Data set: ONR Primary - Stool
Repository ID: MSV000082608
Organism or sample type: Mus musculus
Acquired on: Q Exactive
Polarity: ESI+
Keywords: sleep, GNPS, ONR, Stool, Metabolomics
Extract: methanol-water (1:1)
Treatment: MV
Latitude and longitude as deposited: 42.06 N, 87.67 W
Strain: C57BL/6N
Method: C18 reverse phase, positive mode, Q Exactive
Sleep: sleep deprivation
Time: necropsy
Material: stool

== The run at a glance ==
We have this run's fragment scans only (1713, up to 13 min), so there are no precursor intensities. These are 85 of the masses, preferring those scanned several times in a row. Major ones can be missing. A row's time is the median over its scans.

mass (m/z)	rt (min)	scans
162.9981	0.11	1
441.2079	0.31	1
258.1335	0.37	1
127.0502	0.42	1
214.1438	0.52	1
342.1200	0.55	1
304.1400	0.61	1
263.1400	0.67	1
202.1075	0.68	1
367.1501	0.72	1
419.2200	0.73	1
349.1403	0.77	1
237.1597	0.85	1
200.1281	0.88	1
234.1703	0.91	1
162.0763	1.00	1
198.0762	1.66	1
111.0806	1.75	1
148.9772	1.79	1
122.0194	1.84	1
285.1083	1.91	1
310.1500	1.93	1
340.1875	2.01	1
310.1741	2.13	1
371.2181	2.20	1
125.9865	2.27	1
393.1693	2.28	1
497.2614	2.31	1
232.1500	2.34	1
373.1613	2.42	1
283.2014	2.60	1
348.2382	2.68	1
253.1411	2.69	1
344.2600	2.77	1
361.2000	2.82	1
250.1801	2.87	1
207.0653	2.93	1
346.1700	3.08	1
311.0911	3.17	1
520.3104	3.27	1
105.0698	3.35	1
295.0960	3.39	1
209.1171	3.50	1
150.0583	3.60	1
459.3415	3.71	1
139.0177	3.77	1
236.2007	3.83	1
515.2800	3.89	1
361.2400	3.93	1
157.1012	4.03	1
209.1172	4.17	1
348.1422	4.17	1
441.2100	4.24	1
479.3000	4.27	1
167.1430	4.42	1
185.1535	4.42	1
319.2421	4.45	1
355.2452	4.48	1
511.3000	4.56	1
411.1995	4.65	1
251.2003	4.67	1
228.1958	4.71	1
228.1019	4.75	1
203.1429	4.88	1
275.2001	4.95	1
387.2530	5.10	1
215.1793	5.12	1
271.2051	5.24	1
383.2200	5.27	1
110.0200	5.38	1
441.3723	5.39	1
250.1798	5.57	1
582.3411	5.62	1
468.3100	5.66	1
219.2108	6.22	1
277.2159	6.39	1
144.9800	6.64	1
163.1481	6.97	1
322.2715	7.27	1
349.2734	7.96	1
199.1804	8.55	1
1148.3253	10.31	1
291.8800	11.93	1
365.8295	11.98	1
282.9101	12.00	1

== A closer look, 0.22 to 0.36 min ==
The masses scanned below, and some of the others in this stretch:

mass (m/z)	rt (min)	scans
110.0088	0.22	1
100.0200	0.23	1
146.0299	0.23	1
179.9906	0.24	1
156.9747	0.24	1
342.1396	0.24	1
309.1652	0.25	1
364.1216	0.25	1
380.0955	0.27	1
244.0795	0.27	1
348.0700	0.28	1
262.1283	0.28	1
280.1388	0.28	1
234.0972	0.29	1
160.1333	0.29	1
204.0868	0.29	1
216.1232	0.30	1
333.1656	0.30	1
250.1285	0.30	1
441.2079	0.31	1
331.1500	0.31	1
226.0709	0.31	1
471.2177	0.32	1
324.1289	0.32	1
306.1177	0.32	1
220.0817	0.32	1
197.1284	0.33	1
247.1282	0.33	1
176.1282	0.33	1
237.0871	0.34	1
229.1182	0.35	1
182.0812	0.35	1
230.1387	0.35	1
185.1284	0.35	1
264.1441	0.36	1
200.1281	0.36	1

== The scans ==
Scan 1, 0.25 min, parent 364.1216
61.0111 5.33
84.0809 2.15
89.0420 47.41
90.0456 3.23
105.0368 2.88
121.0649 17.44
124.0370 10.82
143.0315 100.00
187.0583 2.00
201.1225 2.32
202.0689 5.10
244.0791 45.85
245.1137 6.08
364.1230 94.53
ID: Ion C12H23NNaO10+, likely [M+Na]+ of C12H23NO10; structure open.
Peaks: 121.0649: C8H9O+; 124.0370: C4H7NNaO2+; 143.0315: C4H8NaO4+; 202.0689: C6H13NNaO5+; 244.0791: C8H15NNaO6+; 364.1230: C12H23NNaO10+ (precursor)

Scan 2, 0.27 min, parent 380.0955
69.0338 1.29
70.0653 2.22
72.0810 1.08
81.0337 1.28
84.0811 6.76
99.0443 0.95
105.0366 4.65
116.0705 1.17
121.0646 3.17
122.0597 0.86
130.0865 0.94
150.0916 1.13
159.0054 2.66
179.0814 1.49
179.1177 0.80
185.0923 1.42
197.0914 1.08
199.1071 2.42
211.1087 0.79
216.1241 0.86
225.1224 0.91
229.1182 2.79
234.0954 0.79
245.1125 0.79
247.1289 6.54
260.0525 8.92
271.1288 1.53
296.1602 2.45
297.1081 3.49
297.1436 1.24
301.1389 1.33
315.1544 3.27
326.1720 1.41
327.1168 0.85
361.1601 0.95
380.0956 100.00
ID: Comes out with scan 1, and the two masses fit one molecule, C12H23NO10, as [M+Na]+ there and [M+K]+ here. Without that clue: Small ions: 150.0916 C9H12NO+, 130.0865 C6H12NO2+, 116.0705 C5H10NO2+, 99.0443 C5H7O2+, 84.0811 C5H10N+, 81.0337 C5H5O+, 72.0810 C4H10N+, 70.0653 C4H8N+, 69.0338 C4H5O+. Possible markers: 84.0811 (lysine or pipecolate immonium), 70.0653 (proline immonium). No formula scored well. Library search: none.

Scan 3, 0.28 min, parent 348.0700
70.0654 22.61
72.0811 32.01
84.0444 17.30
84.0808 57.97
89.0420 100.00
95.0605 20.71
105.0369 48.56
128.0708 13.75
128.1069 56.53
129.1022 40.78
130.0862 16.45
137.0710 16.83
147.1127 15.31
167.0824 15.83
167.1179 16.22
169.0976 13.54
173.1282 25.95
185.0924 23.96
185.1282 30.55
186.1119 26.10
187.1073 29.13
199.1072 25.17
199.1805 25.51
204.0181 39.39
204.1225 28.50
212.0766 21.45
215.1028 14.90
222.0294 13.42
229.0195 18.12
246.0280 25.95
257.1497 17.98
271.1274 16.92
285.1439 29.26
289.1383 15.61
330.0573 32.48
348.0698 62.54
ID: Composition C10H15N5O7P+; not identified further. A better scan would help confirm this.
Peaks: 70.0654: C4H8N+; 72.0811: C4H10N+; 84.0444: C4H6NO+; 84.0808: C5H10N+; 95.0605: C5H7N2+; 128.0708: C6H10NO2+; 128.1069: C7H14NO+; 129.1022: C6H13N2O+; 130.0862: C6H12NO2+; 137.0710: C7H9N2O+; 167.0824: C8H11N2O2+; 167.1179: C9H15N2O+; 169.0976: C8H13N2O2+; 185.0924: C8H13N2O3+; 187.1073: C8H15N2O3+; 199.1072: C9H15N2O3+; 204.0181: C7H9O5P+•; 215.1028: C9H15N2O4+; 246.0280: C7H9N3O5P+; 348.0698: C10H15N5O7P+ (precursor)

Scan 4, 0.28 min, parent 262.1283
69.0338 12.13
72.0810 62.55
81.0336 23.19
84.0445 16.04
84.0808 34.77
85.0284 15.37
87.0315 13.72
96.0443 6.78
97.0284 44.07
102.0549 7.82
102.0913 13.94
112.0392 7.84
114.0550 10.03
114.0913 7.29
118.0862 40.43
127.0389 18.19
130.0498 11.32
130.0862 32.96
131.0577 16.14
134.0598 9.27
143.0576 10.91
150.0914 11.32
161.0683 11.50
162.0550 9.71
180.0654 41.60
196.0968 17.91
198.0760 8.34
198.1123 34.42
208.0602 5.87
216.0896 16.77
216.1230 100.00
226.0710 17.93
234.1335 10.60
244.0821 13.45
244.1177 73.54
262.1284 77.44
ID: Composition C11H20NO6+; not identified further. Class: Carboxylic acids and derivatives.
Peaks: 69.0338: C4H5O+; 72.0810: C4H10N+; 81.0336: C5H5O+; 84.0445: C4H6NO+; 84.0808: C5H10N+; 85.0284: C4H5O2+; 96.0443: C5H6NO+; 97.0284: C5H5O2+; 102.0549: C4H8NO2+; 102.0913: C5H12NO+; 112.0392: C5H6NO2+; 114.0550: C5H8NO2+; 114.0913: C6H12NO+; 118.0862: C5H12NO2+; 127.0389: C6H7O3+; 130.0498: C5H8NO3+; 130.0862: C6H12NO2+; 134.0598: C8H8NO+; 150.0914: C9H12NO+; 162.0550: C9H8NO2+; 180.0654: C9H10NO3+; 196.0968: C10H14NO3+; 198.0760: C9H12NO4+; 198.1123: C10H16NO3+ (CH2O2 + H2O lost); 216.1230: C10H18NO4+ (CH2O2 lost); 234.1335: C10H20NO5+ (CO lost); 244.1177: C11H18NO5+ (H2O lost); 262.1284: C11H20NO6+ (precursor)

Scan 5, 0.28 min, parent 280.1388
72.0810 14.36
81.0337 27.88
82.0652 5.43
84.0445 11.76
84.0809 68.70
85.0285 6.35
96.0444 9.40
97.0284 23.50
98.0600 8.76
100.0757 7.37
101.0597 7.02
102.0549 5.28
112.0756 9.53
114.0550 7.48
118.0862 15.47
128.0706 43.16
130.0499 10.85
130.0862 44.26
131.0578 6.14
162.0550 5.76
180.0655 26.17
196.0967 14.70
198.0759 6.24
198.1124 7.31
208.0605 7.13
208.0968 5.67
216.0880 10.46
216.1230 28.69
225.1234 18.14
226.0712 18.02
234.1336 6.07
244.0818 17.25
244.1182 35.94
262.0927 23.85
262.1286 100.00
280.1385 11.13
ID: Ion C11H22NO7+, likely [M+H]+ of C11H21NO7; structure open.
Peaks: 72.0810: C4H10N+; 81.0337: C5H5O+; 82.0652: C5H8N+; 84.0445: C4H6NO+; 84.0809: C5H10N+; 85.0285: C4H5O2+; 96.0444: C5H6NO+; 97.0284: C5H5O2+; 98.0600: C5H8NO+; 100.0757: C5H10NO+; 101.0597: C5H9O2+; 102.0549: C4H8NO2+; 112.0756: C6H10NO+; 114.0550: C5H8NO2+; 118.0862: C5H12NO2+; 128.0706: C6H10NO2+; 130.0499: C5H8NO3+; 130.0862: C6H12NO2+; 162.0550: C9H8NO2+; 180.0655: C9H10NO3+; 196.0967: C10H14NO3+; 198.0759: C9H12NO4+; 198.1124: C10H16NO3+; 208.0968: C11H14NO3+; 216.1230: C10H18NO4+ (CH2O2 + H2O lost); 234.1336: C10H20NO5+ (CH2O2 lost); 244.1182: C11H18NO5+ (2 H2O lost); 262.1286: C11H20NO6+ (H2O lost); 280.1385: C11H22NO7+ (precursor)
Structure candidates for C11H21NO7 [M+H]+, most likely first: CC(C)C(NCC(=O)C(O)C(O)C(O)CO)C(=O)O: 0.14; N-(1-Deoxy-1-fructosyl)valine, CC(C)C(NCC1(O)OC(CO)C(O)C1O)C(=O)O: 0.11; N-(1-deoxy-fructopyranos-1-yl)-valine betaine, CC(C)C(NCC1(O)OCC(O)C(O)C1O)C(=O)O: 0.09; something else: 0.66

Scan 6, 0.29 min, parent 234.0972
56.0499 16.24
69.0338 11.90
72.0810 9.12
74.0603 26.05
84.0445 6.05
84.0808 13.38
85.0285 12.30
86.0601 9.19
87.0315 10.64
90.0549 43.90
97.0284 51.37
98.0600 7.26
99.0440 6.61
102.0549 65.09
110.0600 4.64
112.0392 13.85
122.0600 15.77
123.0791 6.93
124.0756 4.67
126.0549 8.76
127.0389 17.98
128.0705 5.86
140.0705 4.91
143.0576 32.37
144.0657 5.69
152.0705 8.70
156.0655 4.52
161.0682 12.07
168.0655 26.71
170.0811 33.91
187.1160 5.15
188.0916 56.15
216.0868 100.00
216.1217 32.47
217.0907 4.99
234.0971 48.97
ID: Composition C9H16NO6+; not identified further.
Peaks: 56.0499: C3H6N+; 69.0338: C4H5O+; 72.0810: C4H10N+; 74.0603: C3H8NO+; 84.0445: C4H6NO+; 84.0808: C5H10N+; 85.0285: C4H5O2+; 86.0601: C4H8NO+; 90.0549: C3H8NO2+; 97.0284: C5H5O2+; 98.0600: C5H8NO+; 99.0440: C5H7O2+; 102.0549: C4H8NO2+; 110.0600: C6H8NO+; 112.0392: C5H6NO2+; 122.0600: C7H8NO+; 124.0756: C7H10NO+; 126.0549: C6H8NO2+; 127.0389: C6H7O3+; 128.0705: C6H10NO2+; 140.0705: C7H10NO2+ (C2H6O4 lost); 144.0657: C6H10NO3+ (C3H6O3 lost); 152.0705: C8H10NO2+; 156.0655: C7H10NO3+ (C2H6O3 lost); 168.0655: C8H10NO3+; 170.0811: C8H12NO3+ (CH2O2 + H2O lost); 188.0916: C8H14NO4+ (CH2O2 lost); 216.0868: C9H14NO5+ (H2O lost); 234.0971: C9H16NO6+ (precursor)

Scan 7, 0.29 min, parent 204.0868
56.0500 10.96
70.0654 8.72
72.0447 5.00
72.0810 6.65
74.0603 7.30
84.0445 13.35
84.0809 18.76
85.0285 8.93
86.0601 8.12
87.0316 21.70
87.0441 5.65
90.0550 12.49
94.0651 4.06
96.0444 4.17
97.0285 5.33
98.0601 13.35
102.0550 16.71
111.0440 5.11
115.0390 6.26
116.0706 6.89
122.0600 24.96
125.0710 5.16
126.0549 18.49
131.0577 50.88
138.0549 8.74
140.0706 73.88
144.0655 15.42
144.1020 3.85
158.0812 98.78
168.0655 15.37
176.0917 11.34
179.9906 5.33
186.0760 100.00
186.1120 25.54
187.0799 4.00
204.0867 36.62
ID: Composition C8H14NO5+; not identified further.
Peaks: 56.0500: C3H6N+; 70.0654: C4H8N+; 72.0447: C3H6NO+; 72.0810: C4H10N+; 74.0603: C3H8NO+; 84.0445: C4H6NO+; 84.0809: C5H10N+; 85.0285: C4H5O2+; 86.0601: C4H8NO+; 87.0441: C4H7O2+; 90.0550: C3H8NO2+; 94.0651: C6H8N+; 96.0444: C5H6NO+; 97.0285: C5H5O2+; 98.0601: C5H8NO+; 102.0550: C4H8NO2+; 111.0440: C6H7O2+ (C2H7NO3 lost); 115.0390: C5H7O3+ (C3H7NO2 lost); 116.0706: C5H10NO2+ (C3H4O3 lost); 122.0600: C7H8NO+; 126.0549: C6H8NO2+ (C2H6O3 lost); 138.0549: C7H8NO2+; 140.0706: C7H10NO2+ (CH2O2 + H2O lost); 144.0655: C6H10NO3+ (C2H4O2 lost); 158.0812: C7H12NO3+ (CH2O2 lost); 168.0655: C8H10NO3+ (2 H2O lost); 176.0917: C7H14NO4+ (CO lost); 186.0760: C8H12NO4+ (H2O lost); 204.0867: C8H14NO5+ (precursor)

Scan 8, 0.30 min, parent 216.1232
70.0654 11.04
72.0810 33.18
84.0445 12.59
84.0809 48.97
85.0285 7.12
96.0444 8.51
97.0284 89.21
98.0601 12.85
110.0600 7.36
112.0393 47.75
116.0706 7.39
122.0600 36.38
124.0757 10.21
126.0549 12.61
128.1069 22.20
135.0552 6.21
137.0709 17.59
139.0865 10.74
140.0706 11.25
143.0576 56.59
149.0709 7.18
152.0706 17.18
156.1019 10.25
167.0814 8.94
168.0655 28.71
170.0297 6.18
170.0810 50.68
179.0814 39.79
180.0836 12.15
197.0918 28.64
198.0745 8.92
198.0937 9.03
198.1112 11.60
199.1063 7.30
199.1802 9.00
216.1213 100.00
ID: Losses from the precursor: C2H6O to 170.0810, C2H4O2 to 156.1019, C5H8O4 to 84.0809, C6H10O4 to 70.0654. Tentative formulas, best first: C10H18NO4+, score 0.86. Top candidate: [M+H]+ of C10H17NO4. Assuming C10H18NO4+: fragments: 170.0810 C8H12NO3+, 168.0655 C8H10NO3+, 156.1019 C8H14NO2+, 152.0706 C8H10NO2+, 140.0706 C7H10NO2+, 128.1069 C7H14NO+, 126.0549 C6H8NO2+, 124.0757 C7H10NO+, 122.0600 C7H8NO+, 116.0706 C5H10NO2+, 112.0393 C5H6NO2+, 110.0600 C6H8NO+, 98.0601 C5H8NO+, 97.0284 C5H5O2+, 96.0444 C5H6NO+, 85.0285 C4H5O2+, 84.0809 C5H10N+, 84.0445 C4H6NO+, 72.0810 C4H10N+, 70.0654 C4H8N+. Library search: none.

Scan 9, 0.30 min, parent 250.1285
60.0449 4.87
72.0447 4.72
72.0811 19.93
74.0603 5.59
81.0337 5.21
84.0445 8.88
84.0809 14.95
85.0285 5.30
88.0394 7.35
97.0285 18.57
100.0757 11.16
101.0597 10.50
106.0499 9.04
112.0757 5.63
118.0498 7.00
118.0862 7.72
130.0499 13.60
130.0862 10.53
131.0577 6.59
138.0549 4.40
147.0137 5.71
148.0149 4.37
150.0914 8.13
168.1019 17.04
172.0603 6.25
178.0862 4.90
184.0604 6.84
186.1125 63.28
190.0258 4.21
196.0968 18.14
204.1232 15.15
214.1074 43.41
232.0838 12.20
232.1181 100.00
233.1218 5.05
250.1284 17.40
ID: Ion C10H20NO6+, likely [M+H]+ of C10H19NO6; structure open.
Peaks: 60.0449: C2H6NO+; 72.0447: C3H6NO+; 72.0811: C4H10N+; 74.0603: C3H8NO+; 81.0337: C5H5O+; 84.0445: C4H6NO+; 84.0809: C5H10N+; 85.0285: C4H5O2+; 88.0394: C3H6NO2+; 97.0285: C5H5O2+; 100.0757: C5H10NO+; 101.0597: C5H9O2+; 106.0499: C3H8NO3+; 112.0757: C6H10NO+; 118.0498: C4H8NO3+; 118.0862: C5H12NO2+; 130.0499: C5H8NO3+; 130.0862: C6H12NO2+; 138.0549: C7H8NO2+; 150.0914: C9H12NO+; 168.1019: C9H14NO2+; 172.0603: C7H10NO4+; 178.0862: C10H12NO2+; 184.0604: C8H10NO4+; 186.1125: C9H16NO3+ (CH2O2 + H2O lost); 196.0968: C10H14NO3+ (3 H2O lost); 204.1232: C9H18NO4+ (CH2O2 lost); 214.1074: C10H16NO4+ (2 H2O lost); 232.1181: C10H18NO5+ (H2O lost); 250.1284: C10H20NO6+ (precursor)
Structure candidates for C10H19NO6 [M+H]+, most likely first: CC(C)C(NCC1(O)OCC(O)C1O)C(=O)O (in silico): 0.12; CC(C)C(NCC(=O)C(O)C(O)CO)C(=O)O: 0.08; something else: 0.80

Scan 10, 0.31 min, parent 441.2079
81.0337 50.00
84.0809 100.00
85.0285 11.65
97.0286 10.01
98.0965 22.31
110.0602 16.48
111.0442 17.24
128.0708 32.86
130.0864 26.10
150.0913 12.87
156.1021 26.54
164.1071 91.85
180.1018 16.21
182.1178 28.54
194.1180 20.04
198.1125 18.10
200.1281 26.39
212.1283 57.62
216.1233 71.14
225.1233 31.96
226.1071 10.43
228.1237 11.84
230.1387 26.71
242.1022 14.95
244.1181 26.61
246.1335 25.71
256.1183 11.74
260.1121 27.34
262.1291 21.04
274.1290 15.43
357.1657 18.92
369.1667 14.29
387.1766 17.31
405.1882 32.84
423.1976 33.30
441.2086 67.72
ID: Tentative composition C17H33N2O11+.
Peaks: 81.0337: C5H5O+; 84.0809: C5H10N+; 85.0285: C4H5O2+; 97.0286: C5H5O2+; 98.0965: C6H12N+; 110.0602: C6H8NO+; 111.0442: C6H7O2+; 128.0708: C6H10NO2+; 130.0864: C6H12NO2+; 150.0913: C9H12NO+; 156.1021: C8H14NO2+; 164.1071: C10H14NO+; 180.1018: C10H14NO2+; 182.1178: C10H16NO2+; 194.1180: C11H16NO2+; 198.1125: C10H16NO3+; 200.1281: C10H18NO3+; 212.1283: C11H18NO3+; 216.1233: C10H18NO4+; 225.1233: C11H17N2O3+; 226.1071: C11H16NO4+; 228.1237: C11H18NO4+; 230.1387: C11H20NO4+; 242.1022: C11H16NO5+; 244.1181: C11H18NO5+; 246.1335: C11H20NO5+; 260.1121: C11H18NO6+; 262.1291: C11H20NO6+; 274.1290: C12H20NO6+; 357.1657: C16H25N2O7+; 369.1667: C17H25N2O7+; 387.1766: C17H27N2O8+ (3 H2O lost); 405.1882: C17H29N2O9+ (2 H2O lost); 423.1976: C17H31N2O10+ (H2O lost); 441.2086: C17H33N2O11+ (precursor)

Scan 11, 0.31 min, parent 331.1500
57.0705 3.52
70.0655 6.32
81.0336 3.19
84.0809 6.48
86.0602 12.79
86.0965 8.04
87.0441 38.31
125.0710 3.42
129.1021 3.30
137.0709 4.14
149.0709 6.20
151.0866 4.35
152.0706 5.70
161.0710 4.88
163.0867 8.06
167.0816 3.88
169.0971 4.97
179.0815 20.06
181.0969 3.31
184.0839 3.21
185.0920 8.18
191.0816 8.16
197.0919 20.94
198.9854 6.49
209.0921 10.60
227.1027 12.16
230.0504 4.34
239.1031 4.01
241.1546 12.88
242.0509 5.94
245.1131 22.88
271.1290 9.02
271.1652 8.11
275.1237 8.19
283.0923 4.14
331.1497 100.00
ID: [M+H]+ of C14H22N2O7; best candidate, uncertain: COC1=C(NCCCC(=O)O)CC(O)(CO)CC1=NCC(=O)O.
Peaks: 57.0705: C4H9+; 70.0655: C4H8N+; 81.0336: C5H5O+; 84.0809: C5H10N+; 86.0602: C4H8NO+; 86.0965: C5H12N+; 87.0441: C4H7O2+; 125.0710: C6H9N2O+; 129.1021: C6H13N2O+; 137.0709: C7H9N2O+; 149.0709: C8H9N2O+; 151.0866: C8H11N2O+; 152.0706: C8H10NO2+; 161.0710: C9H9N2O+; 163.0867: C9H11N2O+; 167.0816: C8H11N2O2+; 169.0971: C8H13N2O2+; 179.0815: C9H11N2O2+; 181.0969: C9H13N2O2+; 185.0920: C8H13N2O3+; 197.0919: C9H13N2O3+; 209.0921: C10H13N2O3+; 227.1027: C10H15N2O4+; 239.1031: C11H15N2O4+ (C3H8O3 lost); 241.1546: C12H21N2O3+ (C2H2O4 lost); 245.1131: C10H17N2O5+ (C4H6O2 lost); 271.1290: C12H19N2O5+ (C2H4O2 lost); 275.1237: C11H19N2O6+ (C3H4O lost); 283.0923: C12H15N2O6+; 331.1497: C14H23N2O7+ (precursor)
Structure candidates for C14H22N2O7 [M+H]+, most likely first: COC1=C(NCCCC(=O)O)CC(O)(CO)CC1=NCC(=O)O: 0.67; something else: 0.33

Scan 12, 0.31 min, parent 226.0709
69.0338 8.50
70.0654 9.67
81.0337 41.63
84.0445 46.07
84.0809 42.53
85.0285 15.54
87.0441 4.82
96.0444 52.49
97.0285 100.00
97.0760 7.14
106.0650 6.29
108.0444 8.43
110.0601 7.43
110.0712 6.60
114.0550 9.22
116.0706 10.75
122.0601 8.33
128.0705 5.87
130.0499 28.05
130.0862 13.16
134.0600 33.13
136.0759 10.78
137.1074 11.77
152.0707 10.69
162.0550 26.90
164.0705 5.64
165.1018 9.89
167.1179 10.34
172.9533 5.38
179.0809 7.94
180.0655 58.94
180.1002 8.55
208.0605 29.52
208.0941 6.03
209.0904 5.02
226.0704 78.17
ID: Composition C10H12NO5+; not identified further.
Peaks: 69.0338: C4H5O+; 70.0654: C4H8N+; 81.0337: C5H5O+; 84.0445: C4H6NO+; 85.0285: C4H5O2+; 87.0441: C4H7O2+; 96.0444: C5H6NO+; 97.0285: C5H5O2+; 106.0650: C7H8N+; 108.0444: C6H6NO+; 110.0601: C6H8NO+; 114.0550: C5H8NO2+; 122.0601: C7H8NO+; 128.0705: C6H10NO2+ (C4H2O3 lost); 130.0499: C5H8NO3+ (C5H4O2 lost); 134.0600: C8H8NO+ (C2H4O4 lost); 136.0759: C8H10NO+ (C2H2O4 lost); 152.0707: C8H10NO2+ (C2H2O3 lost); 162.0550: C9H8NO2+ (CH2O2 + H2O lost); 164.0705: C9H10NO2+ (CH2O3 lost); 180.0655: C9H10NO3+ (CH2O2 lost); 208.0605: C10H10NO4+ (H2O lost); 226.0704: C10H12NO5+ (precursor)

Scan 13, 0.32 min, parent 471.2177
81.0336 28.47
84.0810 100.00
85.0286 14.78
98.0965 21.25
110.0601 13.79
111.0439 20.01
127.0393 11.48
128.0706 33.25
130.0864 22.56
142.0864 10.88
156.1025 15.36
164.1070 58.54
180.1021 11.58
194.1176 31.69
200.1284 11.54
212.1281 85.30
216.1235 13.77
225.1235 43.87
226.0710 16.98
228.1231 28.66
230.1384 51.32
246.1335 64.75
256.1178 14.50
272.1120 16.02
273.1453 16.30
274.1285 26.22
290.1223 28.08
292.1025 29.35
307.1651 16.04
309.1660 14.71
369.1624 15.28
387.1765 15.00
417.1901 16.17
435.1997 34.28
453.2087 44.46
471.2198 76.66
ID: Ion C18H35N2O12+, likely [M+H]+ of C18H34N2O12; structure open.
Peaks: 81.0336: C5H5O+; 84.0810: C5H10N+; 85.0286: C4H5O2+; 98.0965: C6H12N+; 110.0601: C6H8NO+; 111.0439: C6H7O2+; 127.0393: C6H7O3+; 128.0706: C6H10NO2+; 130.0864: C6H12NO2+; 142.0864: C7H12NO2+; 156.1025: C8H14NO2+; 164.1070: C10H14NO+; 180.1021: C10H14NO2+; 194.1176: C11H16NO2+; 200.1284: C10H18NO3+; 212.1281: C11H18NO3+; 216.1235: C10H18NO4+; 225.1235: C11H17N2O3+; 226.0710: C10H12NO5+; 228.1231: C11H18NO4+; 230.1384: C11H20NO4+; 246.1335: C11H20NO5+; 256.1178: C12H18NO5+; 273.1453: C12H21N2O5+; 274.1285: C12H20NO6+; 290.1223: C12H20NO7+; 292.1025: C11H18NO8+; 307.1651: C16H23N2O4+; 309.1660: C12H25N2O7+; 387.1765: C17H27N2O8+; 453.2087: C18H33N2O11+ (H2O lost); 471.2198: C18H35N2O12+ (precursor)
Structure candidates for C18H34N2O12 [M+H]+, most likely first: O=C(O)C(CCCCNCC(=O)C(O)C(O)C(O)CO)NCC(=O)C(O)C(O)C(O)CO: 0.44; NC(CCCCNCC(=O)C(O)C(OC1OC(CO)C(O)C(O)C1O)C(O)CO)C(=O)O: 0.11; NC(CCCCNCC1(O)OCC(O)C(OC2OC(CO)C(O)C(O)C2O)C1O)C(=O)O: 0.07; something else: 0.38

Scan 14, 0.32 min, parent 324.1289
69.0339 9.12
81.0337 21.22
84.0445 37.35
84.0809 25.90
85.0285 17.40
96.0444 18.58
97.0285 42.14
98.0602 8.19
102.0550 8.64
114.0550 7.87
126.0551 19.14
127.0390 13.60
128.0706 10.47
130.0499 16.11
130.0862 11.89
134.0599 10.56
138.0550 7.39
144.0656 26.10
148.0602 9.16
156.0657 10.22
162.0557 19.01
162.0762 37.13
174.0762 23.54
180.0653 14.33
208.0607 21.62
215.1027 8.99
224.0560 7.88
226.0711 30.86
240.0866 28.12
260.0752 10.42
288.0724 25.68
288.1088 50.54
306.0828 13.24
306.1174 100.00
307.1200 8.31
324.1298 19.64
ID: Ion C12H22NO9+, likely [M+H]+ of C12H21NO9; structure open.
Peaks: 69.0339: C4H5O+; 81.0337: C5H5O+; 84.0445: C4H6NO+; 84.0809: C5H10N+; 85.0285: C4H5O2+; 96.0444: C5H6NO+; 97.0285: C5H5O2+; 98.0602: C5H8NO+; 102.0550: C4H8NO2+; 114.0550: C5H8NO2+; 126.0551: C6H8NO2+; 127.0390: C6H7O3+; 128.0706: C6H10NO2+; 130.0499: C5H8NO3+; 130.0862: C6H12NO2+; 134.0599: C8H8NO+; 138.0550: C7H8NO2+; 144.0656: C6H10NO3+; 148.0602: C5H10NO4+; 156.0657: C7H10NO3+; 162.0557: C9H8NO2+; 162.0762: C6H12NO4+; 174.0762: C7H12NO4+; 180.0653: C9H10NO3+; 208.0607: C10H10NO4+; 224.0560: C10H10NO5+; 226.0711: C10H12NO5+; 240.0866: C11H14NO5+; 288.1088: C12H18NO7+ (2 H2O lost); 306.1174: C12H20NO8+ (H2O lost); 324.1298: C12H22NO9+ (precursor)
Structure candidates for C12H21NO9 [M+H]+, most likely first: COC(=O)CCC(NCC(=O)C(O)C(O)C(O)CO)C(=O)O (in silico): 0.08; O=CC(NC(CCCC(=O)O)C(=O)O)C(O)C(O)C(O)CO (in silico): 0.04; something else: 0.88

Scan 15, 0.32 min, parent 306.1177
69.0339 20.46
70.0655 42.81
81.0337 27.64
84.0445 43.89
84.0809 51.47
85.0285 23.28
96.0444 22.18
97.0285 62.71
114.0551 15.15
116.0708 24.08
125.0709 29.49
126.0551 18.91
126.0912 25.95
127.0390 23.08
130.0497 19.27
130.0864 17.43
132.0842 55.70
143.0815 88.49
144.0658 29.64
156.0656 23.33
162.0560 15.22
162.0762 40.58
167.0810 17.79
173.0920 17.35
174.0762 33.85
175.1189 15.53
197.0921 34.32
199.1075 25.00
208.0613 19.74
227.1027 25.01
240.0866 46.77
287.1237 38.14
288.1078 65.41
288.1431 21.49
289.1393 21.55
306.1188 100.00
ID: Elutes with scan 14, and the two masses fit one molecule, C12H21NO9, as [M+H]+ there and [M+H-H2O]+ here. So this ion is probably C12H20NO8+.
Peaks: 69.0339: C4H5O+; 70.0655: C4H8N+; 81.0337: C5H5O+; 84.0445: C4H6NO+; 84.0809: C5H10N+; 85.0285: C4H5O2+; 96.0444: C5H6NO+; 97.0285: C5H5O2+; 114.0551: C5H8NO2+; 116.0708: C5H10NO2+; 126.0551: C6H8NO2+; 126.0912: C7H12NO+; 127.0390: C6H7O3+; 130.0497: C5H8NO3+; 130.0864: C6H12NO2+; 144.0658: C6H10NO3+; 156.0656: C7H10NO3+; 162.0560: C9H8NO2+; 162.0762: C6H12NO4+; 174.0762: C7H12NO4+; 208.0613: C10H10NO4+; 240.0866: C11H14NO5+; 288.1078: C12H18NO7+ (H2O lost); 306.1188: C12H20NO8+ (precursor)

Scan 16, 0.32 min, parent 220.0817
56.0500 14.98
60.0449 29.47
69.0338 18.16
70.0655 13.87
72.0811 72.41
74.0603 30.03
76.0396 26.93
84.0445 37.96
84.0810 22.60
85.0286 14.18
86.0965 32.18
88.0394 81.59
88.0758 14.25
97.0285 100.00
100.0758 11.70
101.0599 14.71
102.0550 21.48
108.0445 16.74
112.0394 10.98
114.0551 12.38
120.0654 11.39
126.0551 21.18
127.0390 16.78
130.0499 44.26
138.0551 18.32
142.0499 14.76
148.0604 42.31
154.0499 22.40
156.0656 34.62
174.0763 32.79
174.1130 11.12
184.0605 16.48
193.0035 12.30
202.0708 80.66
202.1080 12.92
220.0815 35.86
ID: Composition C8H14NO6+; not identified further.
Peaks: 56.0500: C3H6N+; 60.0449: C2H6NO+; 69.0338: C4H5O+; 70.0655: C4H8N+; 72.0811: C4H10N+; 74.0603: C3H8NO+; 76.0396: C2H6NO2+; 84.0445: C4H6NO+; 84.0810: C5H10N+; 85.0286: C4H5O2+; 86.0965: C5H12N+; 88.0394: C3H6NO2+; 88.0758: C4H10NO+; 97.0285: C5H5O2+; 100.0758: C5H10NO+; 101.0599: C5H9O2+; 102.0550: C4H8NO2+; 108.0445: C6H6NO+; 112.0394: C5H6NO2+; 114.0551: C5H8NO2+; 120.0654: C4H10NO3+; 126.0551: C6H8NO2+ (C2H6O4 lost); 127.0390: C6H7O3+ (C2H7NO3 lost); 130.0499: C5H8NO3+ (C3H6O3 lost); 138.0551: C7H8NO2+; 142.0499: C6H8NO3+ (C2H6O3 lost); 148.0604: C5H10NO4+ (C3H4O2 lost); 154.0499: C7H8NO3+; 156.0656: C7H10NO3+ (CH2O2 + H2O lost); 174.0763: C7H12NO4+ (CH2O2 lost); 184.0605: C8H10NO4+ (2 H2O lost); 202.0708: C8H12NO5+ (H2O lost); 220.0815: C8H14NO6+ (precursor)

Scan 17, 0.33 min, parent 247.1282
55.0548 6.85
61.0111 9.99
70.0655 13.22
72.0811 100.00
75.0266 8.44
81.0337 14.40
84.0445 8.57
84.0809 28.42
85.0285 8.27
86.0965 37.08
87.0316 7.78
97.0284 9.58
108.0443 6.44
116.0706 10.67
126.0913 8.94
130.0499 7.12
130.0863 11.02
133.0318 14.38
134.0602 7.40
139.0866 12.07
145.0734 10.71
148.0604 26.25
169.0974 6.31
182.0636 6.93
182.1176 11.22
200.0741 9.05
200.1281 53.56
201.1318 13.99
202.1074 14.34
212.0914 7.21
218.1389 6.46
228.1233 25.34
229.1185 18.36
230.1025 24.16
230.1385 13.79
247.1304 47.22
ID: Composition C10H19N2O5+; not identified further.
Peaks: 55.0548: C4H7+; 70.0655: C4H8N+; 72.0811: C4H10N+; 81.0337: C5H5O+; 84.0445: C4H6NO+; 84.0809: C5H10N+; 85.0285: C4H5O2+; 86.0965: C5H12N+; 97.0284: C5H5O2+; 108.0443: C6H6NO+; 116.0706: C5H10NO2+; 126.0913: C7H12NO+; 130.0499: C5H8NO3+; 130.0863: C6H12NO2+; 134.0602: C8H8NO+; 139.0866: C7H11N2O+; 148.0604: C5H10NO4+ (C5H9NO lost); 169.0974: C8H13N2O2+ (C2H6O3 lost); 202.1074: C9H16NO4+ (CH3NO lost); 212.0914: C10H14NO4+ (H2O + NH3 lost); 229.1185: C10H17N2O4+ (H2O lost); 230.1025: C10H16NO5+ (NH3 lost); 247.1304: C10H19N2O5+ (precursor)

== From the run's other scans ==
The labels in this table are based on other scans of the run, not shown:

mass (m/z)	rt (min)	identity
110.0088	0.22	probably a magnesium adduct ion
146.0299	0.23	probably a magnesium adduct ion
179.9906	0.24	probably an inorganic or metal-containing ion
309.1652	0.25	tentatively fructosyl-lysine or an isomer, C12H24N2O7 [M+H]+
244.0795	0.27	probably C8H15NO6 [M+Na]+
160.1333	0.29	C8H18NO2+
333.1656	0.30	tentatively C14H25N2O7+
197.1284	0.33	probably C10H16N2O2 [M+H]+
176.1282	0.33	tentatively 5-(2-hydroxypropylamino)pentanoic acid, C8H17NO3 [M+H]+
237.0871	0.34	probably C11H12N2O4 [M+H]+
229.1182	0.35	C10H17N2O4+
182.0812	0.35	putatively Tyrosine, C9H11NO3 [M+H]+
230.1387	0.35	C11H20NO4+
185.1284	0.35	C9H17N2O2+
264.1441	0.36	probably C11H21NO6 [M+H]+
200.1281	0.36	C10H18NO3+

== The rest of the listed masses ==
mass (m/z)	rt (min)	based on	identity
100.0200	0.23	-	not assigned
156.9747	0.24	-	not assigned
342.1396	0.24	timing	probably [M+H]+ of the molecule that gives 364.1216 (C12H23NO10)
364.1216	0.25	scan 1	probably C12H23NO10 [M+Na]+
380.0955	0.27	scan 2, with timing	probably [M+K]+ of the molecule that gives 364.1216 (C12H23NO10)
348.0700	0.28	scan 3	probably C10H15N5O7P+
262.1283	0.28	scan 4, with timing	probably [M+H-H2O]+ of the molecule that gives 280.1388 (C11H21NO7)
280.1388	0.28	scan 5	probably C11H21NO7 [M+H]+
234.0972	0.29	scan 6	C9H16NO6+
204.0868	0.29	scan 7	C8H14NO5+
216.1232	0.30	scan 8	not assigned
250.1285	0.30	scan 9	probably C10H19NO6 [M+H]+
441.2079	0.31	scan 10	tentatively C17H33N2O11+
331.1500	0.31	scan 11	tentatively COC1=C(NCCCC(=O)O)CC(O)(CO)CC1=NCC(=O)O, C14H22N2O7 [M+H]+
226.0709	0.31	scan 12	C10H12NO5+
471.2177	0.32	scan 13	probably C18H34N2O12 [M+H]+
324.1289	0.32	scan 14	probably C12H21NO9 [M+H]+
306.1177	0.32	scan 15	tentatively C12H20NO8+
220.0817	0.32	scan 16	C8H14NO6+
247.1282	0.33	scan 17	C10H19N2O5+

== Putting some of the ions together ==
- At 0.25 min, 3 masses probably come from one molecule, C12H23NO10: 364.1216 [M+Na]+, 342.1396 [M+H]+ and 380.0955 [M+K]+.
- At 0.28 min, 2 masses probably come from one molecule, C11H21NO7: 280.1388 [M+H]+ and 262.1283 [M+H-H2O]+.